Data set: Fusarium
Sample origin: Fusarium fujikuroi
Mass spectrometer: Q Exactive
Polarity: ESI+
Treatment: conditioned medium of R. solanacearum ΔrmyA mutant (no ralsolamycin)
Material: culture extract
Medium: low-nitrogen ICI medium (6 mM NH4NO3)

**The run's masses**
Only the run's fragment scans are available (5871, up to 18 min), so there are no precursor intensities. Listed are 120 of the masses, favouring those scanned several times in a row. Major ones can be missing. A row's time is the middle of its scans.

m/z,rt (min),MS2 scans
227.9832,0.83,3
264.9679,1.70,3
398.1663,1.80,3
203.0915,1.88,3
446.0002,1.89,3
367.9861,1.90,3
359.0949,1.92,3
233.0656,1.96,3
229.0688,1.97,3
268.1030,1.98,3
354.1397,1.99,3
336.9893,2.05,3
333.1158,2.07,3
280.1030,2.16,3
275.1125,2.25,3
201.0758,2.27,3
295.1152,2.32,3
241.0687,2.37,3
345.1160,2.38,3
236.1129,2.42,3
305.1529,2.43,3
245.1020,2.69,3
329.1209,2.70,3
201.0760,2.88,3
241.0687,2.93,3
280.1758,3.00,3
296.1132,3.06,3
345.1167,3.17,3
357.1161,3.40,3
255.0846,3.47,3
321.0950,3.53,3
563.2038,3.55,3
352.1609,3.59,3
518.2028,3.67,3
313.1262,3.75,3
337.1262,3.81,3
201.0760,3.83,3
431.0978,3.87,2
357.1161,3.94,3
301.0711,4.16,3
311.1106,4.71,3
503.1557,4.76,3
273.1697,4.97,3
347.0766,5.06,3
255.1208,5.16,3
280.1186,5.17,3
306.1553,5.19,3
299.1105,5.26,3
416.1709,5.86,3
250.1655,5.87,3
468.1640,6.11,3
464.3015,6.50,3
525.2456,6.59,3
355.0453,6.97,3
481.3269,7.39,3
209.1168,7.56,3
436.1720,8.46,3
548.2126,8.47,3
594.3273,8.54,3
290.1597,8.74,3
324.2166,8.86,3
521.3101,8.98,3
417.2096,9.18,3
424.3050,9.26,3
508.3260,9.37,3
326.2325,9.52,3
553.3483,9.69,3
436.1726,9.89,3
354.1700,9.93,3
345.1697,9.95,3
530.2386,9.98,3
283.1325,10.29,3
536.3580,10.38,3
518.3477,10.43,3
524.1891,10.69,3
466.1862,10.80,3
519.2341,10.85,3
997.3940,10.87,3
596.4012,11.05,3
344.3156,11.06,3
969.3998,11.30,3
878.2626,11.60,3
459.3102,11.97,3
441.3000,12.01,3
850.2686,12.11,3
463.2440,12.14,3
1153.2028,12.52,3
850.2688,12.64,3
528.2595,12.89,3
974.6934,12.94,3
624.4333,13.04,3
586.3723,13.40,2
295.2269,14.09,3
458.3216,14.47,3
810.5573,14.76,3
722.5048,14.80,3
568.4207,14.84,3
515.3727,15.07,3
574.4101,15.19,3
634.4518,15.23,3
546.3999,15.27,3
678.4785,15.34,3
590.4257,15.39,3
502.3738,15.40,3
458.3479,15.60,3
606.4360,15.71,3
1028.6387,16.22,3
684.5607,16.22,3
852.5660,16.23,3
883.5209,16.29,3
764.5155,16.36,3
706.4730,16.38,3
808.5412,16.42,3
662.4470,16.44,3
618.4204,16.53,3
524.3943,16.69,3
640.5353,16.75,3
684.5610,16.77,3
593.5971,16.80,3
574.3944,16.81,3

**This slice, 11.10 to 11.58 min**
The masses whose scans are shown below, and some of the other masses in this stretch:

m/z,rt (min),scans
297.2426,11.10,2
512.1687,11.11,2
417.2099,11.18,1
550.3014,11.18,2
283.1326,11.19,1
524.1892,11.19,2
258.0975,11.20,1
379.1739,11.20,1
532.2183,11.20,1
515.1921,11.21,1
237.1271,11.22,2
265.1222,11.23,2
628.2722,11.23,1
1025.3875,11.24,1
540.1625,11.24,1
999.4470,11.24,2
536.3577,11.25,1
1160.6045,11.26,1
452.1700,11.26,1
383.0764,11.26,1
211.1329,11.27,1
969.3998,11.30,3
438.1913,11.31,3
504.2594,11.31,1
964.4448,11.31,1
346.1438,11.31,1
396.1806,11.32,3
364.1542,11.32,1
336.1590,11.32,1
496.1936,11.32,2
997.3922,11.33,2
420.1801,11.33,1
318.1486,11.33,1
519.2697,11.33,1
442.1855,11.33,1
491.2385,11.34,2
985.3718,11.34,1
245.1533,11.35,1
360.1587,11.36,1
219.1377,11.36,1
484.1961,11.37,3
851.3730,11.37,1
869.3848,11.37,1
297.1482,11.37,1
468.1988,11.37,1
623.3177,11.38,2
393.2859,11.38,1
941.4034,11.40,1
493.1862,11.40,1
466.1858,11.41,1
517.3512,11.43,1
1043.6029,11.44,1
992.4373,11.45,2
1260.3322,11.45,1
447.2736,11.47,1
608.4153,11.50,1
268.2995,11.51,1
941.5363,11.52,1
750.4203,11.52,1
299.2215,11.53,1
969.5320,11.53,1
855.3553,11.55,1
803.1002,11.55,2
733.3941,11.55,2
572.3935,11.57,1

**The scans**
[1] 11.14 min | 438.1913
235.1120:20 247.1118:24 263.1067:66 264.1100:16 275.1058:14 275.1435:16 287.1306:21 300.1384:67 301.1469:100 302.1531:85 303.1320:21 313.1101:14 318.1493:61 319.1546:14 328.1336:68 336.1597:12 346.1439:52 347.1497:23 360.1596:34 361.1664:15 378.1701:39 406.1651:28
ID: C25H28NO6+; most likely C25H27NO6 as [M+H]+. No structure assigned. Estimated probability 0.91.
Peaks: 406.1651 C24H24NO5+ (loss of CH4O); 378.1701 C23H24NO4+ (loss of C2H4O2); 361.1664 C20H25O6+ (loss of C5H3N); 360.1596 C23H22NO3+ (loss of C2H6O3); 346.1439 C22H20NO3+ (loss of C3H8O3); 336.1597 C21H22NO3+; 328.1336 C22H18NO2+; 318.1493 C21H20NO2+; 302.1531 C18H22O4+•; 301.1469 C21H19NO+•; 300.1384 C21H18NO+; 287.1306 C20H17NO+•; 275.1435 C20H19O+; 263.1067 C18H15O2+; 247.1118 C18H15O+; 235.1120 C17H15O+

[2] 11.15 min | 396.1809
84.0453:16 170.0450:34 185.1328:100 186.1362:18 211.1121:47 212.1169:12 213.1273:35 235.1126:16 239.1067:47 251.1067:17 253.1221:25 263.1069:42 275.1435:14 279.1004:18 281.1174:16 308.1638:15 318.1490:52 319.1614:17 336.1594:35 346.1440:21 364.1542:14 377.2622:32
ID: Composition C23H26NO5+; not identified further. Estimated probability 0.97.
Peaks: 364.1542 C22H22NO4+ (loss of CH4O); 346.1440 C22H20NO3+; 336.1594 C21H22NO3+ (loss of C2H4O2); 318.1490 C21H20NO2+ (loss of C2H6O3); 281.1174 C18H17O3+; 275.1435 C20H19O+; 263.1069 C18H15O2+; 253.1221 C17H17O2+; 251.1067 C17H15O2+; 239.1067 C16H15O2+; 235.1126 C17H15O+; 213.1273 C15H17O+; 211.1121 C15H15O+; 185.1328 C14H17+; 170.0450 C7H8NO4+; 84.0453 C4H6NO+

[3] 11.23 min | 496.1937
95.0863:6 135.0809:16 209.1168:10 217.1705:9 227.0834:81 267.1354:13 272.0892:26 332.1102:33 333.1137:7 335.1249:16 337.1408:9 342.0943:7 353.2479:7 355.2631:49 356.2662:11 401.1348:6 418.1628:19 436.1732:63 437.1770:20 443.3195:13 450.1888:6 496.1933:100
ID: C25H31NNaO8+; most likely C25H31NO8 as [M+Na]+. No structure assigned. Estimated probability 0.90.
Peaks: 496.1933 C25H31NNaO8+ (precursor); 450.1888 C24H29NNaO6+ (loss of CH2O2); 436.1732 C23H27NNaO6+ (loss of C2H4O2); 418.1628 C23H25NNaO5+ (loss of C2H6O3); 337.1408 C19H22NaO4+; 332.1102 C15H19NNaO6+; 272.0892 C13H15NNaO4+; 267.1354 C16H20NaO2+; 135.0809 C9H11O+; 95.0863 C7H11+

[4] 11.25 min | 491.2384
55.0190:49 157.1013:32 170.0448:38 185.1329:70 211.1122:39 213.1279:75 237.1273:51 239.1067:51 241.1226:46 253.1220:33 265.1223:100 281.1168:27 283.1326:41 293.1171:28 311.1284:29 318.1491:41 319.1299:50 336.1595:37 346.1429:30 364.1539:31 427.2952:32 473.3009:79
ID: C25H35N2O8+; most likely C25H31NO8 as [M+NH4]+. No structure assigned. Estimated probability 0.92.
Peaks: 364.1539 C19H24O7+•; 346.1429 C19H22O6+•; 336.1595 C18H24O6+•; 319.1299 C16H19N2O5+; 311.1284 C19H19O4+; 265.1223 C18H17O2+; 241.1226 C16H17O2+; 239.1067 C16H15O2+; 237.1273 C17H17O+; 213.1279 C15H17O+; 211.1122 C15H15O+; 185.1329 C14H17+; 170.0448 C7H8NO4+; 157.1013 C12H13+; 55.0190 C3H3O+
Possible structures for C25H31NO8 [M+NH4]+ (probability): CC=C(C=C(C)C=C(C)C=CC=C(C)C(=O)C12OC1C(O)(CCOC(C)=O)NC2=O)C(=O)OC (in silico) (0.12); other (0.88)

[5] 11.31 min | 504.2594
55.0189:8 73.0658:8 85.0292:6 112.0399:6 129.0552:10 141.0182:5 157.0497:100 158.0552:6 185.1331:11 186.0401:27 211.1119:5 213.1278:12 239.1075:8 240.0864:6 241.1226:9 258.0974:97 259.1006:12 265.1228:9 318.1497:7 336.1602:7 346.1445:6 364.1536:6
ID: C27H38NO8+; most likely C27H37NO8 as [M+H]+. No structure assigned. This scan alone may not settle the call. Estimated probability 0.78.
Peaks: 265.1228 C18H17O2+; 258.0974 C11H16NO6+; 241.1226 C16H17O2+; 239.1075 C16H15O2+; 213.1278 C15H17O+; 211.1119 C15H15O+; 186.0401 C7H8NO5+; 185.1331 C14H17+; 157.0497 C7H9O4+; 141.0182 C6H5O4+; 129.0552 C6H9O3+; 112.0399 C5H6NO2+; 85.0292 C4H5O2+; 73.0658 C4H9O+; 55.0189 C3H3O+

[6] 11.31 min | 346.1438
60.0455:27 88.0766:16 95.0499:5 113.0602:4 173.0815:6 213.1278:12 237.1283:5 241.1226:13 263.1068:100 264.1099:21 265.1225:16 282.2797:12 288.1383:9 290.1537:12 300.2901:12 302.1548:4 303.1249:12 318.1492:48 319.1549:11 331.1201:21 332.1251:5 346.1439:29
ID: Composition C22H20NO3+; not identified further. This ion alone may not settle the call. Estimated probability 0.96.
Peaks: 346.1439 C22H20NO3+ (precursor); 331.1201 C21H17NO3+•; 318.1492 C21H20NO2+ (loss of CO); 302.1548 C21H20NO+ (loss of CO2); 290.1537 C20H20NO+ (loss of C2O2); 288.1383 C20H18NO+ (loss of C2H2O2); 265.1225 C18H17O2+ (loss of C4H3NO); 263.1068 C18H15O2+ (loss of C4H5NO); 241.1226 C16H17O2+; 237.1283 C17H17O+; 113.0602 C6H9O2+; 95.0499 C6H7O+; 88.0766 C4H10NO+; 60.0455 C2H6NO+

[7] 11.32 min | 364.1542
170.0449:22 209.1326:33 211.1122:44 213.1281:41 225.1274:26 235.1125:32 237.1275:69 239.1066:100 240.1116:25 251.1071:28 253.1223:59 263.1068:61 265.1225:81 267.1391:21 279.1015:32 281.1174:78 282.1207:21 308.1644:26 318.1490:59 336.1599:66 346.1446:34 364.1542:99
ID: Composition C22H22NO4+; not identified further. Estimated probability 0.98.
Peaks: 364.1542 C22H22NO4+ (precursor); 346.1446 C22H20NO3+ (loss of H2O); 336.1599 C21H22NO3+ (loss of CO); 318.1490 C21H20NO2+ (loss of CH2O2); 308.1644 C20H22NO2+ (loss of C2O2); 281.1174 C18H17O3+ (loss of C4H5NO); 279.1015 C18H15O3+ (loss of C4H7NO); 267.1391 C18H19O2+ (loss of C4H3NO2); 265.1225 C18H17O2+ (loss of C4H5NO2); 263.1068 C18H15O2+; 253.1223 C17H17O2+; 251.1071 C17H15O2+; 239.1066 C16H15O2+; 237.1275 C17H17O+; 235.1125 C17H15O+; 225.1274 C16H17O+; 213.1281 C15H17O+; 211.1122 C15H15O+; 209.1326 C16H17+; 170.0449 C7H8NO4+

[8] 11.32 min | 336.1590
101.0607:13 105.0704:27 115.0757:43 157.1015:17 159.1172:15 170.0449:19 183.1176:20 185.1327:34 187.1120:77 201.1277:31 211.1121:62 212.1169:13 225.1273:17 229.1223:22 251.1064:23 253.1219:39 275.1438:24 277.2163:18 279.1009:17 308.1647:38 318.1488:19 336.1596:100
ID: Composition C21H22NO3+; not identified further. Estimated probability 0.99.
Peaks: 336.1596 C21H22NO3+ (precursor); 318.1488 C21H20NO2+ (loss of H2O); 308.1647 C20H22NO2+ (loss of CO); 275.1438 C20H19O+ (loss of CH3NO2); 251.1064 C17H15O2+ (loss of C4H7NO); 229.1223 C15H17O2+; 225.1273 C16H17O+; 211.1121 C15H15O+; 201.1277 C14H17O+; 187.1120 C13H15O+; 185.1327 C14H17+; 183.1176 C14H15+; 159.1172 C12H15+; 157.1015 C12H13+; 115.0757 C6H11O2+; 105.0704 C8H9+; 101.0607 C5H9O2+

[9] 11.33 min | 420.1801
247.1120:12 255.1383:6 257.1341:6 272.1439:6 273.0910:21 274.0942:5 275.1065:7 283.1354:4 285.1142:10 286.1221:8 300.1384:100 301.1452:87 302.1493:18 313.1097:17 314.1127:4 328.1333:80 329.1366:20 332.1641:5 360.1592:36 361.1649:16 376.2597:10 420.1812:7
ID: C25H26NO5+; most likely C25H25NO5 as [M+H]+. No structure assigned. Estimated probability 0.78.
Peaks: 420.1812 C25H26NO5+ (precursor); 360.1592 C23H22NO3+ (loss of C2H4O2); 328.1333 C22H18NO2+ (loss of C3H8O3); 313.1097 C21H15NO2+•; 301.1452 C18H21O4+; 300.1384 C21H18NO+; 285.1142 C17H17O4+; 275.1065 C19H15O2+; 273.0910 C19H13O2+; 272.1439 C20H18N+; 257.1341 C20H17+; 255.1383 C17H19O2+; 247.1120 C18H15O+

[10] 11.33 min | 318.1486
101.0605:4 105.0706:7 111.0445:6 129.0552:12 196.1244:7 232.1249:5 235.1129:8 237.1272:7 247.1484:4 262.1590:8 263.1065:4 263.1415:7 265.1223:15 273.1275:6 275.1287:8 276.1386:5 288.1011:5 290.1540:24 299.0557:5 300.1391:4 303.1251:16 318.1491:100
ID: C21H20NO2+; most likely C21H19NO2 as [M+H]+. No structure assigned. Estimated probability 0.78.
Peaks: 318.1491 C21H20NO2+ (precursor); 303.1251 C20H17NO2+•; 300.1391 C21H18NO+ (loss of H2O); 290.1540 C20H20NO+ (loss of CO); 276.1386 C19H18NO+ (loss of C2H2O); 273.1275 C20H17O+ (loss of CH3NO); 265.1223 C18H17O2+ (loss of C3H3N); 263.1065 C18H15O2+ (loss of C3H5N); 262.1590 C19H20N+ (loss of C2O2); 247.1484 C19H19+ (loss of C2HNO2); 237.1272 C17H17O+ (loss of C4H3NO); 235.1129 C17H15O+ (loss of C4H5NO); 232.1249 C18H16+•; 111.0445 C6H7O2+; 105.0706 C8H9+; 101.0605 C5H9O2+

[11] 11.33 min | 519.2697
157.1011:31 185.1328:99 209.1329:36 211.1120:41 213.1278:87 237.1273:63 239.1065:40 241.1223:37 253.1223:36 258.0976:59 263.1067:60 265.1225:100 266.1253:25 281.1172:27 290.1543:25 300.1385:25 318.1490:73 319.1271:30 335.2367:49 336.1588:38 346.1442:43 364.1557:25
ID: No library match. No confident formula. Fragments with one fitting formula: 157.1011 C12H13+.

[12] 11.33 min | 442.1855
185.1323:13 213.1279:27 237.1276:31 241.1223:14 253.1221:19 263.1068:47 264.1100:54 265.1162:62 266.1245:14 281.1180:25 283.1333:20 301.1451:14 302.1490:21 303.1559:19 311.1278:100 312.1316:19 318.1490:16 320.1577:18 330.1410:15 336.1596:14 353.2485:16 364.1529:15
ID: C24H28NO7+; most likely C24H27NO7 as [M+H]+. No structure assigned. Estimated probability 0.77.
Peaks: 364.1529 C19H24O7+•; 336.1596 C21H22NO3+; 318.1490 C21H20NO2+; 311.1278 C19H19O4+; 301.1451 C18H21O4+; 283.1333 C18H19O3+; 281.1180 C18H17O3+; 266.1245 C10H20NO7+; 264.1100 C10H18NO7+; 263.1068 C18H15O2+; 253.1221 C17H17O2+; 241.1223 C16H17O2+; 237.1276 C17H17O+; 213.1279 C15H17O+; 185.1323 C14H17+
Possible structures for C24H27NO7 [M+H]+ (probability): Platensimycin, CC12CC34C=CC(=O)C(C)(CCC(=O)Nc5c(O)ccc(C(=O)O)c5O)C3C(CC1C4)O2 (0.15); Platencin A1, C=C1CC23C=CC(=O)C(C)(CCC(=O)Nc4c(O)ccc(C(=O)O)c4O)C2CC1CC3O (0.05); other (0.80)

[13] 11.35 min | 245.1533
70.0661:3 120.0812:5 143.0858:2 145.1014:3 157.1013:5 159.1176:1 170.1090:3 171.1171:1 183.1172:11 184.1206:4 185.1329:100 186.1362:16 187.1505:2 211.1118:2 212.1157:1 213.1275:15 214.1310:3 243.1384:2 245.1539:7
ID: Composition C16H21O2+; not identified further. Estimated probability 1.00.
Peaks: 245.1539 C16H21O2+ (precursor); 213.1275 C15H17O+ (loss of CH4O); 185.1329 C14H17+ (loss of C2H4O2); 183.1172 C14H15+ (loss of C2H6O2); 157.1013 C12H13+ (loss of C4H8O2)

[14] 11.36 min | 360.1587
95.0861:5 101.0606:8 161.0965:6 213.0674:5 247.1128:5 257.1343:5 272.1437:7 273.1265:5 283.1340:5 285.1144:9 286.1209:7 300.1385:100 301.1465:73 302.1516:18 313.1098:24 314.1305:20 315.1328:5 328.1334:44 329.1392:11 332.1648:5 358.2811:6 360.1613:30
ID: Best ion formula, uncertain: C23H22NO3+. Estimated probability 0.77.
Peaks: 360.1613 C23H22NO3+ (precursor); 332.1648 C22H22NO2+ (loss of CO); 328.1334 C22H18NO2+ (loss of CH4O); 314.1305 C22H18O2+•; 313.1098 C21H15NO2+•; 301.1465 C21H19NO+•; 300.1385 C21H18NO+ (loss of C2H4O2); 283.1340 C18H19O3+ (loss of C5H3N); 272.1437 C20H18N+ (loss of C3H4O3); 257.1343 C20H17+; 247.1128 C18H15O+; 161.0965 C11H13O+; 101.0606 C5H9O2+; 95.0861 C7H11+

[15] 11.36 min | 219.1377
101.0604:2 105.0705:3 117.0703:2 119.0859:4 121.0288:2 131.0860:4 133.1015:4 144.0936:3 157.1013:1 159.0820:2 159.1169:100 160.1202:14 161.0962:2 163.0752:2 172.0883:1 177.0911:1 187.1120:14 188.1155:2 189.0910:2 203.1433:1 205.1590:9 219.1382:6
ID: Composition C14H19O2+; not identified further. Estimated probability 1.00.
Peaks: 219.1382 C14H19O2+ (precursor); 187.1120 C13H15O+ (loss of CH4O); 159.1169 C12H15+ (loss of C2H4O2); 131.0860 C10H11+ (loss of C4H8O2)

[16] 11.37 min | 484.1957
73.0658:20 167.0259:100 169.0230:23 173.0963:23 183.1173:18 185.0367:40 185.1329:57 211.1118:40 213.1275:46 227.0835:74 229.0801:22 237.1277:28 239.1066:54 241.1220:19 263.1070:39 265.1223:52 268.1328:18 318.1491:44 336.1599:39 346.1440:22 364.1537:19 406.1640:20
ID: C26H30NO8+; most likely C26H29NO8 as [M+H]+. No structure assigned. Estimated probability 0.86.
Peaks: 406.1640 C21H26O8+•; 364.1537 C19H24O7+•; 346.1440 C22H20NO3+; 336.1599 C21H22NO3+; 318.1491 C21H20NO2+; 268.1328 C14H20O5+•; 265.1223 C18H17O2+; 263.1070 C18H15O2+; 239.1066 C16H15O2+; 237.1277 C17H17O+; 213.1275 C15H17O+; 211.1118 C15H15O+; 185.1329 C14H17+; 183.1173 C14H15+; 173.0963 C12H13O+; 73.0658 C4H9O+

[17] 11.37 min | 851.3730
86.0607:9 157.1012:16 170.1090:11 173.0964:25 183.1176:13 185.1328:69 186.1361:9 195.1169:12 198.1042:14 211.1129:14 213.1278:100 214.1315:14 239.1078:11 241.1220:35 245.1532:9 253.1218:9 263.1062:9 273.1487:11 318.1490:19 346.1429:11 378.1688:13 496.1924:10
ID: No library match. No confident formula. Fragments with one fitting formula: 157.1012 C12H13+, 86.0607 C4H8NO+.

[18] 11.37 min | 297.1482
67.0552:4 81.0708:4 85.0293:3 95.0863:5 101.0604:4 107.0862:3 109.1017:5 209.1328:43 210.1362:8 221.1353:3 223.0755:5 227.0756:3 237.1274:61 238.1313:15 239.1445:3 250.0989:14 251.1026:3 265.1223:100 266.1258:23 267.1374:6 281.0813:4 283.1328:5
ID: Composition C19H21O3+; not identified further. Estimated probability 0.95.
Peaks: 283.1328 C18H19O3+ (loss of CH2); 265.1223 C18H17O2+ (loss of CH4O); 250.0989 C17H14O2+•; 237.1274 C17H17O+ (loss of C2H4O2); 223.0755 C15H11O2+ (loss of C4H10O); 209.1328 C16H17+ (loss of C3H4O3); 109.1017 C8H13+; 101.0604 C5H9O2+; 95.0863 C7H11+; 81.0708 C6H9+

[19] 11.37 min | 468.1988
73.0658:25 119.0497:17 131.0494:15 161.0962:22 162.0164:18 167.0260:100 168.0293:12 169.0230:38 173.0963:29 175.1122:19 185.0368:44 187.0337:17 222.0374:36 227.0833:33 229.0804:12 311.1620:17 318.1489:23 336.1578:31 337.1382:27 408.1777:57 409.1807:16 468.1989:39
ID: Best ion formula, uncertain: C24H31NNaO7+. Estimated probability 0.56.
Peaks: 468.1989 C24H31NNaO7+ (precursor); 336.1578 C19H23NNaO3+; 311.1620 C18H24NaO3+; 222.0374 C8H9NNaO5+; 175.1122 C12H15O+; 173.0963 C12H13O+; 162.0164 C6H5NNaO3+; 161.0962 C11H13O+; 131.0494 C9H7O+; 119.0497 C8H7O+; 73.0658 C4H9O+

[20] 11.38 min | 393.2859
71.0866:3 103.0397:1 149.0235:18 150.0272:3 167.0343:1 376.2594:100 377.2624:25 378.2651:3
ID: Best ion formula, uncertain: C21H37N4O3+. Estimated probability 0.64.
Peaks: 376.2594 C21H34N3O3+ (loss of NH3); 149.0235 C8H5O3+
Possible structures for C21H33N3O3 [M+NH4]+ (probability): CC(C)(C)C(=O)Nc1cc(NC(=O)C(C)(C)C)cc(NC(=O)C(C)(C)C)c1 (0.25); other (0.75)

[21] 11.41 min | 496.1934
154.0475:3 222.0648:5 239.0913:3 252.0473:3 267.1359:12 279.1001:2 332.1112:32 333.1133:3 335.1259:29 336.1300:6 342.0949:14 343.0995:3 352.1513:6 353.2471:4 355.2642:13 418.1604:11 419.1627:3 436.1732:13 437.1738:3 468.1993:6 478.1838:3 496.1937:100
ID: C25H31NNaO8+; most likely C25H31NO8 as [M+Na]+. No structure assigned. Estimated probability 0.95.
Peaks: 496.1937 C25H31NNaO8+ (precursor); 478.1838 C25H29NNaO7+ (loss of H2O); 468.1993 C24H31NNaO7+ (loss of CO); 436.1732 C23H27NNaO6+ (loss of C2H4O2); 418.1604 C20H27NaO8+•; 352.1513 C16H25NaO7+•; 342.0949 C16H17NNaO6+; 335.1259 C19H20NaO4+; 332.1112 C15H19NNaO6+; 279.1001 C16H16NaO3+; 267.1359 C16H20NaO2+; 239.0913 C12H15O5+; 154.0475 C5H9NNaO3+

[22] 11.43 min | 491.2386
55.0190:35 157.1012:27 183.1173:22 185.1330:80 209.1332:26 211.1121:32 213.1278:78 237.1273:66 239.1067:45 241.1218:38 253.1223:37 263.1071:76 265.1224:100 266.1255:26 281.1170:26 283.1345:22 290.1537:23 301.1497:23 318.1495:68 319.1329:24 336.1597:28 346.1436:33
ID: C25H35N2O8+; most likely C25H31NO8 as [M+NH4]+. No structure assigned. Estimated probability 0.97.
Peaks: 346.1436 C22H20NO3+; 290.1537 C17H22O4+•; 283.1345 C18H19O3+; 281.1170 C18H17O3+; 265.1224 C18H17O2+; 263.1071 C18H15O2+; 253.1223 C17H17O2+; 239.1067 C16H15O2+; 237.1273 C17H17O+; 213.1278 C15H17O+; 211.1121 C15H15O+; 209.1332 C16H17+; 185.1330 C14H17+; 183.1173 C14H15+; 157.1012 C12H13+; 55.0190 C3H3O+
Possible structures for C25H31NO8 [M+NH4]+ (probability): CC=C(C=C(C)C=C(C)C=CC=C(C)C(=O)C12OC1C(O)(CCOC(C)=O)NC2=O)C(=O)OC (in silico) (0.12); other (0.88)

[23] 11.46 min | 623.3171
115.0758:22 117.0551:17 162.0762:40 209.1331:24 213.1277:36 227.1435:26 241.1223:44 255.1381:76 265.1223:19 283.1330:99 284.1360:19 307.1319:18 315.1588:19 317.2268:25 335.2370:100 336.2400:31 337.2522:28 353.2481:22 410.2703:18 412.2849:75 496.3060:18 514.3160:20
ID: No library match. Candidate ion formulas, none certain: C31H47N2O11+ 0.16. Fragments with one fitting formula: 117.0551 C5H9O3+, 115.0758 C6H11O2+.

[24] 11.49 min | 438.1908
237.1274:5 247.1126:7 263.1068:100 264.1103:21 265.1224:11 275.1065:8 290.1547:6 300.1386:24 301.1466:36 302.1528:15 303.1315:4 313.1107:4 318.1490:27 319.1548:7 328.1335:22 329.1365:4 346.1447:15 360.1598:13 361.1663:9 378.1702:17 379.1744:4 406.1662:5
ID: C25H28NO6+; most likely C25H27NO6 as [M+H]+. No structure assigned. Estimated probability 0.76.
Peaks: 406.1662 C24H24NO5+ (loss of CH4O); 378.1702 C23H24NO4+ (loss of C2H4O2); 361.1663 C20H25O6+ (loss of C5H3N); 360.1598 C23H22NO3+ (loss of C2H6O3); 346.1447 C22H20NO3+ (loss of C3H8O3); 328.1335 C22H18NO2+; 318.1490 C21H20NO2+; 301.1466 C21H19NO+•; 300.1386 C21H18NO+; 290.1547 C20H20NO+; 275.1065 C19H15O2+; 265.1224 C18H17O2+; 263.1068 C18H15O2+; 247.1126 C18H15O+; 237.1274 C17H17O+

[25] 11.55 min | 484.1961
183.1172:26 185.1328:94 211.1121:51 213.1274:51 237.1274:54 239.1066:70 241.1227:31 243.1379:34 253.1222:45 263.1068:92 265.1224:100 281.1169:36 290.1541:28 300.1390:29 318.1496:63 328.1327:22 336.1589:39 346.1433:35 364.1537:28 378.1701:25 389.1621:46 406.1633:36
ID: Composition C26H30NO8+; not identified further. Estimated probability 0.96.
Peaks: 406.1633 C21H26O8+•; 389.1621 C21H25O7+ (loss of C5H5NO); 378.1701 C23H24NO4+; 364.1537 C19H24O7+•; 346.1433 C19H22O6+•; 336.1589 C18H24O6+•; 328.1327 C19H20O5+•; 318.1496 C21H20NO2+; 300.1390 C21H18NO+; 290.1541 C20H20NO+; 265.1224 C18H17O2+; 263.1068 C18H15O2+; 253.1222 C17H17O2+; 243.1379 C16H19O2+; 241.1227 C16H17O2+; 239.1066 C16H15O2+; 237.1274 C17H17O+; 213.1274 C15H17O+; 211.1121 C15H15O+; 185.1328 C14H17+; 183.1172 C14H15+

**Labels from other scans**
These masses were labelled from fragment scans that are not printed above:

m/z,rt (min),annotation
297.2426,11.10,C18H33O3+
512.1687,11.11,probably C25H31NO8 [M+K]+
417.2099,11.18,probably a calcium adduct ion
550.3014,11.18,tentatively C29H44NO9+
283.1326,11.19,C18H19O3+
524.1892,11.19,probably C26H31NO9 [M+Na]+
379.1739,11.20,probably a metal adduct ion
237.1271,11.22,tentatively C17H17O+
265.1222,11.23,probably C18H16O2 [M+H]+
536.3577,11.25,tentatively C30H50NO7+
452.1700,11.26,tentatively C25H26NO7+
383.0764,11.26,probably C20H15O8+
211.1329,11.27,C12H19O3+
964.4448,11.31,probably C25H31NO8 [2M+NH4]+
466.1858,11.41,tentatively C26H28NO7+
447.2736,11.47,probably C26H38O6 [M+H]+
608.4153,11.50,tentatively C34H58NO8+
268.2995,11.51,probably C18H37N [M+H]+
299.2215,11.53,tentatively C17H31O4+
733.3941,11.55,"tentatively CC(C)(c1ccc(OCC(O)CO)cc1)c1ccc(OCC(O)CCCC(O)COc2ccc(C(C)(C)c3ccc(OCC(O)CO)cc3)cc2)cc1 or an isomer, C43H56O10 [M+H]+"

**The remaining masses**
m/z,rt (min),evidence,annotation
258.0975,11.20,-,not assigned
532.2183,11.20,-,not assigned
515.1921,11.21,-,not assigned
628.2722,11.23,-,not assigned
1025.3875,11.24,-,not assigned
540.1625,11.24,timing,probably [M+K]+ of the molecule that gives 524.1892 (C26H31NO9)
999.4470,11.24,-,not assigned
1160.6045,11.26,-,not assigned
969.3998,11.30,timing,probably [2M+Na]+ of the molecule that gives 964.4448 (C25H31NO8)
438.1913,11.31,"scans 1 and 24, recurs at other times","probably C25H27NO6 [M+H]+ (perhaps background, or a peak's tail)"
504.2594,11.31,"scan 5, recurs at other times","probably C27H37NO8 [M+H]+ (perhaps background, or a peak's tail)"
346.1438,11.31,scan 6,probably C22H20NO3+
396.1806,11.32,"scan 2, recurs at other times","C23H26NO5+ (perhaps background, or a peak's tail)"
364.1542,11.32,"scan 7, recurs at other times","C22H22NO4+ (perhaps background, or a peak's tail)"
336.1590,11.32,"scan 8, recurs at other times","C21H22NO3+ (perhaps background, or a peak's tail)"
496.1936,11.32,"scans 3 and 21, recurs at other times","probably C25H31NO8 [M+Na]+ (perhaps background, or a peak's tail)"
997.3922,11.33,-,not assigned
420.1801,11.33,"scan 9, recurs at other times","probably C25H25NO5 [M+H]+ (perhaps background, or a peak's tail)"
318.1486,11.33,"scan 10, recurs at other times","probably C21H19NO2 [M+H]+ (perhaps background, or a peak's tail)"
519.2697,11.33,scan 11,not assigned
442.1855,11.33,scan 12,probably C24H27NO7 [M+H]+
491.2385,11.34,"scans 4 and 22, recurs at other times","probably C25H31NO8 [M+NH4]+ (perhaps background, or a peak's tail)"
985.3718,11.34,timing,probably [2M+K]+ of the molecule that gives 964.4448 (C25H31NO8)
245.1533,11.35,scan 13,C16H21O2+
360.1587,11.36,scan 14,tentatively C23H22NO3+
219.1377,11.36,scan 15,C14H19O2+
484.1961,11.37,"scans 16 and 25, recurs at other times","probably C26H29NO8 [M+H]+ (perhaps background, or a peak's tail)"
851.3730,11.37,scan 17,not assigned
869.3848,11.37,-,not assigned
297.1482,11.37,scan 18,C19H21O3+
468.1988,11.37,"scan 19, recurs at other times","tentatively C24H31NNaO7+ (perhaps background, or a peak's tail)"
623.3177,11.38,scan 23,not assigned
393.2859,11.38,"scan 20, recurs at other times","tentatively C21H37N4O3+ (perhaps background, or a peak's tail)"
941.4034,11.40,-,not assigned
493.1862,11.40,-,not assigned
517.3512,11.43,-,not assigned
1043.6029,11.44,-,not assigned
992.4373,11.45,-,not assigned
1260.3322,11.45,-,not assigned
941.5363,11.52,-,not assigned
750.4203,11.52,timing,probably [M+NH4]+ of the molecule that gives 733.3941 (C43H56O10)
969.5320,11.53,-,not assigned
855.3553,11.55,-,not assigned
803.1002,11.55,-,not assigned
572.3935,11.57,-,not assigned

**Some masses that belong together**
- At 11.19 min, 2 masses probably come from one molecule, C26H31NO9: 524.1892 [M+Na]+ and 540.1625 [M+K]+.
- At 11.31 min, 3 masses probably come from one molecule, C25H31NO8: 964.4448 [2M+NH4]+, 969.3998 [2M+Na]+ and 985.3718 [2M+K]+.
- At 11.55 min, 2 masses probably come from one molecule, tentatively CC(C)(c1ccc(OCC(O)CO)cc1)c1ccc(OCC(O)CCCC(O)COc2ccc(C(C)(C)c3ccc(OCC(O)CO)cc3)cc2)cc1 or an isomer (C43H56O10): 733.3941 [M+H]+ and 750.4203 [M+NH4]+.